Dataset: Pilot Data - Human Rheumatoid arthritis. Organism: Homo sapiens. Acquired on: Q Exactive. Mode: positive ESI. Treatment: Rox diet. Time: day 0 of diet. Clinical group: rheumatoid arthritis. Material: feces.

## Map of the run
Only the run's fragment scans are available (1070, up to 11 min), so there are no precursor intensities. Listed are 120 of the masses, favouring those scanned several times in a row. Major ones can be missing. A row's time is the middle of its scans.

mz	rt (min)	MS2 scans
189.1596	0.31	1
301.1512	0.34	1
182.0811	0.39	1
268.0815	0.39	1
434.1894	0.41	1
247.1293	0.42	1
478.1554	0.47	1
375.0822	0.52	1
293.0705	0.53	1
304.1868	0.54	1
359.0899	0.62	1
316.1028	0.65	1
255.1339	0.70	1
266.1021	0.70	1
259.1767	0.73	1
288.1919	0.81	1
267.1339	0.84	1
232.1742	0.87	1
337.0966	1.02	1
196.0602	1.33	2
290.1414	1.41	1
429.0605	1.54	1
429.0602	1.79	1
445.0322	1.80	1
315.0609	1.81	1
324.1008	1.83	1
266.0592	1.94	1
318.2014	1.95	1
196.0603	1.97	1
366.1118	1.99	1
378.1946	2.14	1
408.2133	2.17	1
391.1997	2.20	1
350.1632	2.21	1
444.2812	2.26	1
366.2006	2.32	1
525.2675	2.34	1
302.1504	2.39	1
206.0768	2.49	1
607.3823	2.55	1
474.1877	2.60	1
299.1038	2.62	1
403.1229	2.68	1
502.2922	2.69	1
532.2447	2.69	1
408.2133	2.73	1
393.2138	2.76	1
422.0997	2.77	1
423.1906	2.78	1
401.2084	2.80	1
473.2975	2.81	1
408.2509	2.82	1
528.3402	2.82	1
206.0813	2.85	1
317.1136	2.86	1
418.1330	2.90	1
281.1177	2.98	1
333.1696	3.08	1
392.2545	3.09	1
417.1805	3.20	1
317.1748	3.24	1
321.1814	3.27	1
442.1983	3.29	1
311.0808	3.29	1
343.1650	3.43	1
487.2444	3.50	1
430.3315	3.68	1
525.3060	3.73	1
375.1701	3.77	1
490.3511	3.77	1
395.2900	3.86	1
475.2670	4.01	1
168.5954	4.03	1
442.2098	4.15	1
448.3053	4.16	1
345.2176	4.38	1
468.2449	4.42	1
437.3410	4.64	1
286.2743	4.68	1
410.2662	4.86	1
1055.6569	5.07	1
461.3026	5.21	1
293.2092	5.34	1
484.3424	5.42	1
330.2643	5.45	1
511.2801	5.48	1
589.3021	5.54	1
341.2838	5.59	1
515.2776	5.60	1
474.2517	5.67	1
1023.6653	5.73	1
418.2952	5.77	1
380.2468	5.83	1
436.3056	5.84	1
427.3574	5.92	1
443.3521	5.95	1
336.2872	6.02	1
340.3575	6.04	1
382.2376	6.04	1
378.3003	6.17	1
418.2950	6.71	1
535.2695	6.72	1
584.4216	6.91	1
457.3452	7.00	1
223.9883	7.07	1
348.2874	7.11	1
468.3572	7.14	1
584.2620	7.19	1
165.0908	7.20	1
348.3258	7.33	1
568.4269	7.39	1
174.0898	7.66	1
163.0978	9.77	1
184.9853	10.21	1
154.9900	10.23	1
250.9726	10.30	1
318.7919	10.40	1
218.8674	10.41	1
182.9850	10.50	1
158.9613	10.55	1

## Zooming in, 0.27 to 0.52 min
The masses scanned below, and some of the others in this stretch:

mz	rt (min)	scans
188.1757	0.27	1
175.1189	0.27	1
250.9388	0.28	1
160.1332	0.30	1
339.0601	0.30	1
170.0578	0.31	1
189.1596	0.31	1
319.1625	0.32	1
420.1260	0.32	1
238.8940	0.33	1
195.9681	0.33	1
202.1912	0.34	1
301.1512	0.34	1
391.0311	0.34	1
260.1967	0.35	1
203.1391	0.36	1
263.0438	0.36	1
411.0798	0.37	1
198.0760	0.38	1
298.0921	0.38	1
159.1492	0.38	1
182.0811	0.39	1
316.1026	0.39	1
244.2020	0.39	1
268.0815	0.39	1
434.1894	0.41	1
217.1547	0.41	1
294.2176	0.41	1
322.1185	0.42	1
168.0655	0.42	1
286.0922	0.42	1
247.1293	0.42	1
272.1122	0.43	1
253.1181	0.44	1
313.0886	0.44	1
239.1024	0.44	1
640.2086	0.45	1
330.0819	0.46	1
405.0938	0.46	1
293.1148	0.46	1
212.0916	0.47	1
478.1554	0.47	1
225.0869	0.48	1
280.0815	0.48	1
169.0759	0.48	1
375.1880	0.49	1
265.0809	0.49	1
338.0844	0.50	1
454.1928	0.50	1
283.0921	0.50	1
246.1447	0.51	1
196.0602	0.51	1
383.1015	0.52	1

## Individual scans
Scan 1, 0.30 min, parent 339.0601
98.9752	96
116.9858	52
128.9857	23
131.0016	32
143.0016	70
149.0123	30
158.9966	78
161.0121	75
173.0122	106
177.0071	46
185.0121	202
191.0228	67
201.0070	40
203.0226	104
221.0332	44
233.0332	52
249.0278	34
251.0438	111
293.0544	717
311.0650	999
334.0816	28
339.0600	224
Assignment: Likely metal adduct ion. (p = 0.72)

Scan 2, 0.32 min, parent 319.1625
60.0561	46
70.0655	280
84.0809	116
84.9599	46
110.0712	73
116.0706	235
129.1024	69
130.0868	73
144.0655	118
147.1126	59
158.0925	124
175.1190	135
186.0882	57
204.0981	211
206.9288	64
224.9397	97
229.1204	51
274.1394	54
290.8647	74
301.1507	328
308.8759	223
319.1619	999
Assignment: Likely formula C12H22N4O6 ([M+H]+, ion C12H23N4O6+). (p = 0.73).
Fragment ions:
  70.0655 C4H8N+
  84.0809 C5H10N+
  110.0712 C5H8N3+
  116.0706 C5H10NO2+
  129.1024 C6H13N2O+
  130.0868 C6H12NO2+
  144.0655 C6H10NO3+
  147.1126 C6H15N2O2+
  158.0925 C6H12N3O2+
  175.1190 C6H15N4O2+
  186.0882 C7H12N3O3+
  204.0981 C7H14N3O4+
  274.1394 C11H20N3O5+ (CH3NO lost)
  301.1507 C12H21N4O5+ (H2O lost)
  319.1619 C12H23N4O6+ precursor

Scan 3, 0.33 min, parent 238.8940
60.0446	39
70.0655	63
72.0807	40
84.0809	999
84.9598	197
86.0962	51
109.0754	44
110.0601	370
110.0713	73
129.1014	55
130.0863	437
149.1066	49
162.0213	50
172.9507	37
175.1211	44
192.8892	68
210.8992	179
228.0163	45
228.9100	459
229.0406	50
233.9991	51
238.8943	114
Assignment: Mass differences fit CO to 210.8992. No formula scored well. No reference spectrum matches.

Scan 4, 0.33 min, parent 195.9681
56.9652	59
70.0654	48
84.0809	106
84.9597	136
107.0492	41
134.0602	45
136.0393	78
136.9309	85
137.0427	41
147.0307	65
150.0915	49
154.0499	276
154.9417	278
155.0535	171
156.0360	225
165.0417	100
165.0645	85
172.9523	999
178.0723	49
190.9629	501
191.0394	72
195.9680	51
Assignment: No formula scored well. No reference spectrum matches.

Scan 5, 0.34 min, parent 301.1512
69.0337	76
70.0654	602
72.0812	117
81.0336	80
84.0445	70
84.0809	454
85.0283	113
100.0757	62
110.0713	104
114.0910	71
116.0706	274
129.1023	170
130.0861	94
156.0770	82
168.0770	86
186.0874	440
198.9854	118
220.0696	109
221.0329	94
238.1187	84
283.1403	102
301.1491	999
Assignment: Elutes with scan 2, and the two masses fit one molecule, C12H22N4O6, as [M+H]+ there and [M+H-H2O]+ here. The ion is then C12H21N4O5+.
Fragment ions:
  69.0337 C4H5O+
  70.0654 C4H8N+
  72.0812 C4H10N+
  81.0336 C5H5O+
  84.0445 C4H6NO+
  84.0809 C5H10N+
  85.0283 C4H5O2+
  100.0757 C5H10NO+
  110.0713 C5H8N3+
  114.0910 C6H12NO+
  116.0706 C5H10NO2+
  129.1023 C6H13N2O+
  130.0861 C6H12NO2+
  156.0770 C6H10N3O2+
  168.0770 C7H10N3O2+
  186.0874 C7H12N3O3+
  238.1187 C11H16N3O3+ (CH5NO2 lost)
  283.1403 C12H19N4O4+ (H2O lost)
  301.1491 C12H21N4O5+ precursor

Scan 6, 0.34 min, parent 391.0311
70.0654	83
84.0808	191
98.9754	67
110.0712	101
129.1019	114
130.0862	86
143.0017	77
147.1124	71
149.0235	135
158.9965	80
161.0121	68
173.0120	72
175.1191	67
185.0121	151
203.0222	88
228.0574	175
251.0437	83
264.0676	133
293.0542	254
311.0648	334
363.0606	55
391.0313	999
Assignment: Mass differences fit HPO3 to 311.0648, H3PO4 to 293.0542. Small ions: 147.1124 C6H15N2O2+, 130.0862 C6H12NO2+, 129.1019 C6H13N2O+, 110.0712 C5H8N3+, 84.0808 C5H10N+, 70.0654 C4H8N+. Possible markers: 110.0712 (histidine immonium), 84.0808 (lysine or pipecolate immonium), 70.0654 (proline immonium). Candidate ion formulas, none certain: C10H13N6O7P2+ 0.13. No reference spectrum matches.

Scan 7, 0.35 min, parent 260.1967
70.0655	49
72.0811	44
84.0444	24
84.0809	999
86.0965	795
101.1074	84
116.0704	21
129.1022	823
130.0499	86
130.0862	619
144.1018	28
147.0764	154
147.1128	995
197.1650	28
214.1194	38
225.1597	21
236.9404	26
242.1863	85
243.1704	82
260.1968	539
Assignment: Likely formula C12H25N3O3 ([M+H]+, ion C12H26N3O3+). (p = 0.99).
Possible structures for C12H25N3O3 [M+H]+ (probability):
  20% isoleucyl-lysine, CCC(C)C(N)C(=O)NC(CCCCN)C(=O)O
  12% leucyllysine, CC(C)CC(N)C(=O)NC(CCCCN)C(=O)O
  68% none of these
Fragment ions:
  70.0655 C4H8N+
  72.0811 C4H10N+
  84.0809 C5H10N+
  86.0965 C5H12N+
  101.1074 C5H13N2+
  129.1022 C6H13N2O+
  130.0499 C5H8NO3+
  130.0862 C6H12NO2+
  147.0764 C5H11N2O3+
  147.1128 C6H15N2O2+
  242.1863 C12H24N3O2+ (H2O lost)
  243.1704 C12H23N2O3+ (NH3 lost)
  260.1968 C12H26N3O3+ precursor

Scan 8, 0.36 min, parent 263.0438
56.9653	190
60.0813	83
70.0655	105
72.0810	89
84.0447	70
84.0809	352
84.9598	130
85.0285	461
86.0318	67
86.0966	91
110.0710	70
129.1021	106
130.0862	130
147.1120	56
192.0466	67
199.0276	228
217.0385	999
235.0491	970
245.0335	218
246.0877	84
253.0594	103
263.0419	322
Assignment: Mass differences fit H2O to 245.0335, CO to 235.0491, CH2O2 to 217.0385, CH2O2 + H2O to 199.0276. Small ions: 130.0862 C6H12NO2+, 110.0710 C5H8N3+, 85.0285 C4H5O2+, 84.0809 C5H10N+, 84.0447 C4H6NO+, 72.0810 C4H10N+, 70.0655 C4H8N+, 60.0813 C3H10N+. Possible markers: 85.0285 (the acylcarnitine marker), 84.0809 (lysine or pipecolate immonium). No formula scored well. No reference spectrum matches.

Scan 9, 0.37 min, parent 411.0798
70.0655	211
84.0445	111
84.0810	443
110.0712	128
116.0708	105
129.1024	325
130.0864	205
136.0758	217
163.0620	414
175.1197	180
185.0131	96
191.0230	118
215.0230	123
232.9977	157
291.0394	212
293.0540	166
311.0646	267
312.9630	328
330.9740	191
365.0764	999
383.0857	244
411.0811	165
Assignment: Mass differences fit CO to 383.0857. Small ions: 136.0758 C8H10NO+, 130.0864 C6H12NO2+, 129.1024 C6H13N2O+, 116.0708 C5H10NO2+, 110.0712 C5H8N3+, 84.0810 C5H10N+, 84.0445 C4H6NO+, 70.0655 C4H8N+. Possible markers: 136.0758 (tyrosine immonium), 84.0810 (lysine or pipecolate immonium), 70.0655 (proline immonium). No formula scored well. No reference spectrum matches.

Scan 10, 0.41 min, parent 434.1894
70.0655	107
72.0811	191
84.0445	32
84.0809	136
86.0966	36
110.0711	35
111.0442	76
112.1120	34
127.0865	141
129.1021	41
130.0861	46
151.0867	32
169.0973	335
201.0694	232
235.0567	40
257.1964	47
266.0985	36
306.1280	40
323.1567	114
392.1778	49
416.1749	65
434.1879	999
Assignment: Likely formula C17H31N5O4S2 ([M+H]+, ion C17H32N5O4S2+). (p = 0.84). Likely class: Carboxylic acids and derivatives.
Fragment ions:
  70.0655 C4H8N+
  72.0811 C4H10N+
  84.0445 C4H6NO+
  84.0809 C5H10N+
  86.0966 C5H12N+
  110.0711 C5H8N3+
  111.0442 C6H7O2+
  112.1120 C7H14N+
  127.0865 C6H11N2O+
  129.1021 C6H13N2O+
  130.0861 C6H12NO2+
  151.0867 C8H11N2O+
  169.0973 C8H13N2O2+
  257.1964 C12H25N4O2+
  266.0985 C9H20N3O2S2+
  306.1280 C15H20N3O2S+
  323.1567 C12H27N4O2S2+
  392.1778 C15H30N5O3S2+ (C2H2O lost)
  434.1879 C17H32N5O4S2+ precursor

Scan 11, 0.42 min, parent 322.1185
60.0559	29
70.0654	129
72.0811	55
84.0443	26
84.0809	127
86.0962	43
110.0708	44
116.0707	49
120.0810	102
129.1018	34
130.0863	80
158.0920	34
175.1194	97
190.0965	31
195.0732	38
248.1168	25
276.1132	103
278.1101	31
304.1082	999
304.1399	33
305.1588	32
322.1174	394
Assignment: Likely formula C18H15N3O3 ([M+H]+, ion C18H16N3O3+). (p = 0.83).
Possible structures for C18H15N3O3 [M+H]+ (probability):
  50% Brevianamide M, O=C1NC(O)c2nc3ccccc3c(=O)n2C1Cc1ccccc1
  5% O=C1C2=C(C3=NCCc4c[nH]c1c43)C1(C=CC(=O)C3OC31)CCN2 (in silico)
  45% none of these
Fragment ions:
  70.0654 C4H8N+
  110.0708 C5H8N3+
  120.0810 C8H10N+
  276.1132 C17H14N3O+ (CH2O2 lost)
  304.1082 C18H14N3O2+ (H2O lost)
  322.1174 C18H16N3O3+ precursor

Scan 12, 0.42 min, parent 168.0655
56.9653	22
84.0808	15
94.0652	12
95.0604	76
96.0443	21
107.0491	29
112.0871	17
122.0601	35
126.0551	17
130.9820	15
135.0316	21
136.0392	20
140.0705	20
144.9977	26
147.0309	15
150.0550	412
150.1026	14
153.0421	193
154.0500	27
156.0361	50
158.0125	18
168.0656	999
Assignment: The ion is C8H10NO3+. May be an in-source fragment. (p = 1.00).
Fragment ions:
  96.0443 C5H6NO+ (C3H4O2 lost)
  107.0491 C7H7O+ (CH3NO2 lost)
  122.0601 C7H8NO+ (CH2O2 lost)
  126.0551 C6H8NO2+ (C2H2O lost)
  136.0392 C7H6NO2+ (CH4O lost)
  140.0705 C7H10NO2+ (CO lost)
  150.0550 C8H8NO2+ (H2O lost)
  153.0421 C7H7NO3+•
  154.0500 C7H8NO3+ (CH2 lost)
  168.0656 C8H10NO3+ precursor

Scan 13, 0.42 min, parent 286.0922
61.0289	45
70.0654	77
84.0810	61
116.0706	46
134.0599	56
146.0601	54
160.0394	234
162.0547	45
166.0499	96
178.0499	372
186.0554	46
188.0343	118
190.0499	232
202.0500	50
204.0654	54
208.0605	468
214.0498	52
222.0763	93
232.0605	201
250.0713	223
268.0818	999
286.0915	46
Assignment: Likely formula C12H15NO7 ([M+H]+, ion C12H16NO7+). (p = 0.98).
Fragment ions:
  61.0289 C2H5O2+
  70.0654 C4H8N+
  84.0810 C5H10N+
  116.0706 C5H10NO2+
  134.0599 C8H8NO+
  146.0601 C9H8NO+
  160.0394 C9H6NO2+
  162.0547 C9H8NO2+
  166.0499 C8H8NO3+
  178.0499 C9H8NO3+
  186.0554 C11H8NO2+
  188.0343 C10H6NO3+
  190.0499 C10H8NO3+
  202.0500 C11H8NO3+
  204.0654 C11H10NO3+
  208.0605 C10H10NO4+ (C2H6O3 lost)
  214.0498 C12H8NO3+
  222.0763 C11H12NO4+ (CH2O2 + H2O lost)
  232.0605 C12H10NO4+ (3 H2O lost)
  250.0713 C12H12NO5+ (2 H2O lost)
  268.0818 C12H14NO6+ (H2O lost)
  286.0915 C12H16NO7+ precursor

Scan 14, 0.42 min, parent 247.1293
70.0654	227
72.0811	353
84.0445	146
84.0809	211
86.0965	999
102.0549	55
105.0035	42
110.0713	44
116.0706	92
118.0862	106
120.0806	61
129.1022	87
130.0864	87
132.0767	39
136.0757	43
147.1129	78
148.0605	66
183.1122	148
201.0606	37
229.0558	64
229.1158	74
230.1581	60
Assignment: Likely formula C10H18N2O5 ([M+H]+, ion C10H19N2O5+). (p = 0.94).
Possible structures for C10H18N2O5 [M+H]+ (probability):
  13% Ile-Asp, CCC(C)C(N)C(=O)NC(CC(=O)O)C(=O)O
  11% Leu-Asp, CC(C)CC(N)C(=O)NC(CC(=O)O)C(=O)O
  7% Asp-Ile, CCC(C)C(NC(=O)C(N)CC(=O)O)C(=O)O
  69% none of these
Fragment ions:
  70.0654 C4H8N+
  72.0811 C4H10N+
  84.0445 C4H6NO+
  84.0809 C5H10N+
  86.0965 C5H12N+
  102.0549 C4H8NO2+
  116.0706 C5H10NO2+
  118.0862 C5H12NO2+
  120.0806 C8H10N+
  129.1022 C6H13N2O+
  130.0864 C6H12NO2+
  136.0757 C8H10NO+
  147.1129 C6H15N2O2+
  148.0605 C5H10NO4+ (C5H9NO lost)
  183.1122 C9H15N2O2+ (CH2O2 + H2O lost)

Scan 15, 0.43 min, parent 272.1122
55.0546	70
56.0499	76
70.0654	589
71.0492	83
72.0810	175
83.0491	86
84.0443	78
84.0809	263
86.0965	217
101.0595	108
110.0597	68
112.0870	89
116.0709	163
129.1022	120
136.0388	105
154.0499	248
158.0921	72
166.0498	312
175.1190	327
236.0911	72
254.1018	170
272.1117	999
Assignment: Likely formula C12H17NO6 ([M+H]+, ion C12H18NO6+). (p = 0.90).
Fragment ions:
  55.0546 C4H7+
  56.0499 C3H6N+
  70.0654 C4H8N+
  71.0492 C4H7O+
  72.0810 C4H10N+
  83.0491 C5H7O+
  84.0443 C4H6NO+
  84.0809 C5H10N+
  86.0965 C5H12N+
  101.0595 C5H9O2+
  110.0597 C6H8NO+
  116.0709 C5H10NO2+
  136.0388 C7H6NO2+
  154.0499 C7H8NO3+
  166.0498 C8H8NO3+
  236.0911 C12H14NO4+ (2 H2O lost)
  254.1018 C12H16NO5+ (H2O lost)
  272.1117 C12H18NO6+ precursor

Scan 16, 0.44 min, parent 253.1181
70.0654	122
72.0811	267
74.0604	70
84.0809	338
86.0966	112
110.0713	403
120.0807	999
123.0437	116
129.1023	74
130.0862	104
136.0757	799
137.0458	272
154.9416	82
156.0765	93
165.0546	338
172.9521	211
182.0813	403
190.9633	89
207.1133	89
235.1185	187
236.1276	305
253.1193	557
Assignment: [M+H]+ of C12H16N2O4; a weak lead is H-Phe-Ser-OH, NC(Cc1ccccc1)C(=O)NC(CO)C(=O)O or something close to it. (p = 0.52). Likely class: Carboxylic acids and derivatives.
Possible structures for C12H16N2O4 [M+H]+ (probability):
  40% H-Phe-Ser-OH, NC(Cc1ccccc1)C(=O)NC(CO)C(=O)O
  7% CC(N)C(=O)NC(Cc1ccc(O)cc1)C(=O)O
  53% none of these
Fragment ions:
  70.0654 C4H8N+
  72.0811 C4H10N+
  74.0604 C3H8NO+
  84.0809 C5H10N+
  86.0966 C5H12N+
  120.0807 C8H10N+
  123.0437 C7H7O2+
  129.1023 C6H13N2O+
  130.0862 C6H12NO2+
  136.0757 C8H10NO+
  165.0546 C9H9O3+ (C3H8N2O lost)
  182.0813 C9H12NO3+ (C3H5NO lost)
  207.1133 C11H15N2O2+ (CH2O2 lost)
  253.1193 C12H17N2O4+ precursor

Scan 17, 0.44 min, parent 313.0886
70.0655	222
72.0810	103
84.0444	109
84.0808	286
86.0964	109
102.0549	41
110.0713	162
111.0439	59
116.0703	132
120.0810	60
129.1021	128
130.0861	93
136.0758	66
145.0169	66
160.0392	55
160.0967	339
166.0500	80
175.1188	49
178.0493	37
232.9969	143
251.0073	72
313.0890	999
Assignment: Small ions: 116.0703 C5H10NO2+, 111.0439 C6H7O2+, 110.0713 C5H8N3+, 102.0549 C4H8NO2+, 86.0964 C5H12N+, 84.0808 C5H10N+, 84.0444 C4H6NO+, 72.0810 C4H10N+, 70.0655 C4H8N+. Possible markers: 110.0713 (histidine immonium), 86.0964 (leucine or isoleucine immonium), 84.0808 (lysine or pipecolate immonium). No formula scored well. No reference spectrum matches.

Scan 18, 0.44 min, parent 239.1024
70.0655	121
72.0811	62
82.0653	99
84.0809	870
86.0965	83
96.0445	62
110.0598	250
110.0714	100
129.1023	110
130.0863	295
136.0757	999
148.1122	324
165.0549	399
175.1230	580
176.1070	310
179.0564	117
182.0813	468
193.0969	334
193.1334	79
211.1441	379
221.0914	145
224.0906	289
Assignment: Gly-Tyr, NCC(=O)NC(Cc1ccc(O)cc1)C(=O)O or a close isomer (C11H14N2O4, [M+H]+). (p = 0.94). Likely class: Carboxylic acids and derivatives.
Fragment ions:
  70.0655 C4H8N+
  72.0811 C4H10N+
  82.0653 C5H8N+
  84.0809 C5H10N+
  86.0965 C5H12N+
  96.0445 C5H6NO+
  110.0598 C6H8NO+
  130.0863 C6H12NO2+
  136.0757 C8H10NO+
  148.1122 C10H14N+ (CHNO4 lost)
  165.0549 C9H9O3+ (C2H6N2O lost)
  182.0813 C9H12NO3+ (C2H3NO lost)
  193.0969 C10H13N2O2+ (CH2O2 lost)
  221.0914 C11H13N2O3+ (H2O lost)

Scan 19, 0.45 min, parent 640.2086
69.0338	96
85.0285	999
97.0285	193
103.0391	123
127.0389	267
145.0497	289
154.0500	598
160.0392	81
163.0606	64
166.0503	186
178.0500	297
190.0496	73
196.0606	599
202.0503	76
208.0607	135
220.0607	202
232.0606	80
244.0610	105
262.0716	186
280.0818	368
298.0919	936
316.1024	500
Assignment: The ion is C25H38NO18+. (p = 0.99).
Fragment ions:
  69.0338 C4H5O+
  85.0285 C4H5O2+
  97.0285 C5H5O2+
  103.0391 C4H7O3+
  127.0389 C6H7O3+
  145.0497 C6H9O4+
  154.0500 C7H8NO3+
  160.0392 C9H6NO2+
  163.0606 C6H11O5+
  166.0503 C8H8NO3+
  178.0500 C9H8NO3+
  190.0496 C10H8NO3+
  196.0606 C9H10NO4+
  202.0503 C11H8NO3+
  208.0607 C10H10NO4+
  220.0607 C11H10NO4+
  232.0606 C12H10NO4+
  244.0610 C13H10NO4+
  262.0716 C13H12NO5+
  280.0818 C13H14NO6+
  298.0919 C13H16NO7+
  316.1024 C13H18NO8+

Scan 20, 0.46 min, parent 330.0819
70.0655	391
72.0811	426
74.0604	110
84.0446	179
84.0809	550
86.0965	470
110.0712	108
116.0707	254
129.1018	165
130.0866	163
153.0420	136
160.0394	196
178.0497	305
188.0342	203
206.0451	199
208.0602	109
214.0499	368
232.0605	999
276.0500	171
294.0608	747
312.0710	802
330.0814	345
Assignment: The ion is C13H16NO9+. (p = 1.00).
Fragment ions:
  70.0655 C4H8N+
  72.0811 C4H10N+
  74.0604 C3H8NO+
  84.0446 C4H6NO+
  84.0809 C5H10N+
  86.0965 C5H12N+
  116.0707 C5H10NO2+
  130.0866 C6H12NO2+
  153.0420 C7H7NO3+•
  160.0394 C9H6NO2+
  178.0497 C9H8NO3+
  188.0342 C10H6NO3+
  206.0451 C10H8NO4+
  208.0602 C10H10NO4+
  214.0499 C12H8NO3+
  232.0605 C12H10NO4+
  276.0500 C13H10NO6+ (3 H2O lost)
  294.0608 C13H12NO7+ (2 H2O lost)
  312.0710 C13H14NO8+ (H2O lost)
  330.0814 C13H16NO9+ precursor

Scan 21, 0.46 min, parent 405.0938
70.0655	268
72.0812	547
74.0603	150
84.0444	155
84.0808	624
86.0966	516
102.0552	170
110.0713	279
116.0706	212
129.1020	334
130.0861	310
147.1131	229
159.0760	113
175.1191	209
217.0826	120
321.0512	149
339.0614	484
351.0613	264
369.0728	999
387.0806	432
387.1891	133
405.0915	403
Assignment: Mass differences fit 2 H2O to 369.0728, 3 H2O to 351.0613. Small ions: 159.0760 C6H11N2O3+, 147.1131 C6H15N2O2+, 130.0861 C6H12NO2+, 129.1020 C6H13N2O+, 116.0706 C5H10NO2+, 110.0713 C5H8N3+, 102.0552 C4H8NO2+, 86.0966 C5H12N+, 84.0808 C5H10N+, 84.0444 C4H6NO+, 74.0603 C3H8NO+, 72.0812 C4H10N+, 70.0655 C4H8N+. Possible markers: 110.0713 (histidine immonium), 86.0966 (leucine or isoleucine immonium), 84.0808 (lysine or pipecolate immonium). Candidate ion formulas, none certain: C18H17N2O9+ 0.29. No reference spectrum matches.

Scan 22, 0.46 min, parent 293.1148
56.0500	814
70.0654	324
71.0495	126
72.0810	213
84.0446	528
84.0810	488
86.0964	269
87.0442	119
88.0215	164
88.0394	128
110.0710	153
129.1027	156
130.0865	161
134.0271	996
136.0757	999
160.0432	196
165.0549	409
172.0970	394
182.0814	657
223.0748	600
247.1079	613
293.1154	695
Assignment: Small ions: 172.0970 C8H14NO3+, 136.0757 C8H10NO+, 130.0865 C6H12NO2+, 129.1027 C6H13N2O+, 110.0710 C5H8N3+, 88.0394 C3H6NO2+, 87.0442 C4H7O2+, 86.0964 C5H12N+, 84.0810 C5H10N+, 84.0446 C4H6NO+, 72.0810 C4H10N+, 71.0495 C4H7O+, 70.0654 C4H8N+, 56.0500 C3H6N+. Possible markers: 136.0757 (tyrosine immonium), 110.0710 (histidine immonium), 86.0964 (leucine or isoleucine immonium). No formula scored well. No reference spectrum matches.

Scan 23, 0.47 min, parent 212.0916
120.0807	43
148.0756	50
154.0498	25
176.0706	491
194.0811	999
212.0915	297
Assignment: The ion is C10H14NO4+. (p = 1.00). Likely class: Benzene and substituted derivatives.
Fragment ions:
  120.0807 C8H10N+ (C2H4O4 lost)
  148.0756 C9H10NO+ (CH2O2 + H2O lost)
  176.0706 C10H10NO2+ (2 H2O lost)
  194.0811 C10H12NO3+ (H2O lost)
  212.0915 C10H14NO4+ precursor

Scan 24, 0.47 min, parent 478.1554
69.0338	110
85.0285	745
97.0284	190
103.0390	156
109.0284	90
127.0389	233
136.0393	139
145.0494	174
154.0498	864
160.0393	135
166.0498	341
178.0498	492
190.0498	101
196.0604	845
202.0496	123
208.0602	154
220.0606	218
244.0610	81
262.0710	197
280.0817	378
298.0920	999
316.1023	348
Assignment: The ion is C19H28NO13+. (p = 1.00).
Fragment ions:
  69.0338 C4H5O+
  85.0285 C4H5O2+
  97.0284 C5H5O2+
  103.0390 C4H7O3+
  109.0284 C6H5O2+
  127.0389 C6H7O3+
  136.0393 C7H6NO2+
  145.0494 C6H9O4+
  154.0498 C7H8NO3+
  160.0393 C9H6NO2+
  166.0498 C8H8NO3+
  178.0498 C9H8NO3+
  190.0498 C10H8NO3+
  196.0604 C9H10NO4+
  202.0496 C11H8NO3+
  208.0602 C10H10NO4+
  220.0606 C11H10NO4+
  244.0610 C13H10NO4+
  262.0710 C13H12NO5+
  280.0817 C13H14NO6+
  298.0920 C13H16NO7+
  316.1023 C13H18NO8+

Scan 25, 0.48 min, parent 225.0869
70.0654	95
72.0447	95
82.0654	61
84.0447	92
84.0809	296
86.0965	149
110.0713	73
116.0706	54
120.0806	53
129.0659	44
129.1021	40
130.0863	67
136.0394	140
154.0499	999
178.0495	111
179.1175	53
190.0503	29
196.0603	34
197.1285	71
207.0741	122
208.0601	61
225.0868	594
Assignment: The ion is C10H13N2O4+. (p = 1.00).
Fragment ions:
  70.0654 C4H8N+
  72.0447 C3H6NO+
  82.0654 C5H8N+
  84.0447 C4H6NO+
  84.0809 C5H10N+
  116.0706 C5H10NO2+
  120.0806 C8H10N+
  129.0659 C5H9N2O2+ (C5H4O2 lost)
  136.0394 C7H6NO2+ (C3H7NO2 lost)
  154.0499 C7H8NO3+ (C3H5NO lost)
  178.0495 C9H8NO3+ (CH5NO lost)
  208.0601 C10H10NO4+ (NH3 lost)
  225.0868 C10H13N2O4+ precursor

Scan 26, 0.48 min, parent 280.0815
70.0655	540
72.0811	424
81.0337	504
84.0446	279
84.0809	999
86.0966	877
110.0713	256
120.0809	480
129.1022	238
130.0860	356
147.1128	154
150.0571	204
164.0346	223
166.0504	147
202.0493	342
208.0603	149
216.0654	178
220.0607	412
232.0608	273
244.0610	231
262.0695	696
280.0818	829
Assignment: Ion formula probably C13H14NO6+. (p = 0.68).
Fragment ions:
  70.0655 C4H8N+
  81.0337 C5H5O+
  84.0446 C4H6NO+
  84.0809 C5H10N+
  120.0809 C8H10N+
  164.0346 C8H6NO3+
  166.0504 C8H8NO3+
  202.0493 C11H8NO3+ (C2H6O3 lost)
  208.0603 C10H10NO4+ (C3H4O2 lost)
  216.0654 C12H10NO3+ (CH2O2 + H2O lost)
  220.0607 C11H10NO4+ (C2H4O2 lost)
  232.0608 C12H10NO4+ (CH4O2 lost)
  244.0610 C13H10NO4+ (2 H2O lost)
  280.0818 C13H14NO6+ precursor

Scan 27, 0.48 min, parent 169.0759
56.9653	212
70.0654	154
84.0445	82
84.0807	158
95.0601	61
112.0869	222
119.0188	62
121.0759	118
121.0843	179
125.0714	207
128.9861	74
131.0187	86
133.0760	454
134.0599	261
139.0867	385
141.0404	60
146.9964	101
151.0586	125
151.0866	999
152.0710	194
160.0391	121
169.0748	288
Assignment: Ion formula probably C11H9N2+. The call may need more than this one scan.

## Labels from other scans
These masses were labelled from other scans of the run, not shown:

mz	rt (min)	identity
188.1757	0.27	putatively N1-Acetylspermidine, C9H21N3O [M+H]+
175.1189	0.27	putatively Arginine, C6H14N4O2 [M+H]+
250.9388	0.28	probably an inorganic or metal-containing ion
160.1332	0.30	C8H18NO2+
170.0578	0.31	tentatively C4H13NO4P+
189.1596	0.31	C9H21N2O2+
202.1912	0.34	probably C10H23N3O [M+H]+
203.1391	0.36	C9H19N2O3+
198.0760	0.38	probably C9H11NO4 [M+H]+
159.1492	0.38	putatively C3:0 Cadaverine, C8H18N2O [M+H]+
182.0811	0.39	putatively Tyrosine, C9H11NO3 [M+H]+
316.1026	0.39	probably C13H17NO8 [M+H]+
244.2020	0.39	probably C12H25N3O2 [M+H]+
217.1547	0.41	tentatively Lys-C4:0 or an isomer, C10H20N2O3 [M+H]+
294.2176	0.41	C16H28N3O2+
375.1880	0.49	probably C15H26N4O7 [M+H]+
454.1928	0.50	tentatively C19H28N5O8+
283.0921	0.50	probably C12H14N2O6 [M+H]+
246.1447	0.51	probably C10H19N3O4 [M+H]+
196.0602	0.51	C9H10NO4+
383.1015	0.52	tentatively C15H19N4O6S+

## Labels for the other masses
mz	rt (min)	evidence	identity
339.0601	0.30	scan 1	probably a metal adduct ion
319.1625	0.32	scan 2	probably C12H22N4O6 [M+H]+
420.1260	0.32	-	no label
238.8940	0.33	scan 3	no label
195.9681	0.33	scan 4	no label
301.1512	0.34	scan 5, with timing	probably [M+H-H2O]+ of the molecule that gives 319.1625 (C12H22N4O6)
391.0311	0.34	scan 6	no label
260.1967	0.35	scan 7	probably C12H25N3O3 [M+H]+
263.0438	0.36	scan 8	no label
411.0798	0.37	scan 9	no label
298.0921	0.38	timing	probably [M+H-H2O]+ of the molecule that gives 316.1026 (C13H17NO8)
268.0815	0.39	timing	probably [M+H-H2O]+ of the molecule that gives 286.0922 (C12H15NO7)
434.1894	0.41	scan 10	probably C17H31N5O4S2 [M+H]+
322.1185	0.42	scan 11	probably C18H15N3O3 [M+H]+
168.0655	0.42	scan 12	C8H10NO3+
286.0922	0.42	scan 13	probably C12H15NO7 [M+H]+
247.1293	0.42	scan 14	probably C10H18N2O5 [M+H]+
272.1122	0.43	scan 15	probably C12H17NO6 [M+H]+
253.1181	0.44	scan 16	tentatively H-Phe-Ser-OH or an isomer, C12H16N2O4 [M+H]+
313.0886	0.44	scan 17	no label
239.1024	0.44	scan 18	Gly-Tyr or an isomer, C11H14N2O4 [M+H]+
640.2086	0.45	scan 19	C25H38NO18+
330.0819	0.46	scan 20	C13H16NO9+
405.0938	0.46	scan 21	no label
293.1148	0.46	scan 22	no label
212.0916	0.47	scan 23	C10H14NO4+
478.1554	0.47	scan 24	C19H28NO13+
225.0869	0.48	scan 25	C10H13N2O4+
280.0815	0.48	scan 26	tentatively C13H14NO6+
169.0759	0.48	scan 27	tentatively C11H9N2+
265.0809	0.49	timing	probably [M+H-H2O]+ of the molecule that gives 283.0921 (C12H14N2O6)
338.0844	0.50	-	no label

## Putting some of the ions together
- At 0.32 min, 2 masses probably come from one molecule, C12H22N4O6: 319.1625 [M+H]+ and 301.1512 [M+H-H2O]+.
- At 0.39 min, 2 masses probably come from one molecule, C13H17NO8: 316.1026 [M+H]+ and 298.0921 [M+H-H2O]+.
- At 0.42 min, 2 masses probably come from one molecule, C12H15NO7: 286.0922 [M+H]+ and 268.0815 [M+H-H2O]+.
- At 0.50 min, 2 masses probably come from one molecule, C12H14N2O6: 283.0921 [M+H]+ and 265.0809 [M+H-H2O]+.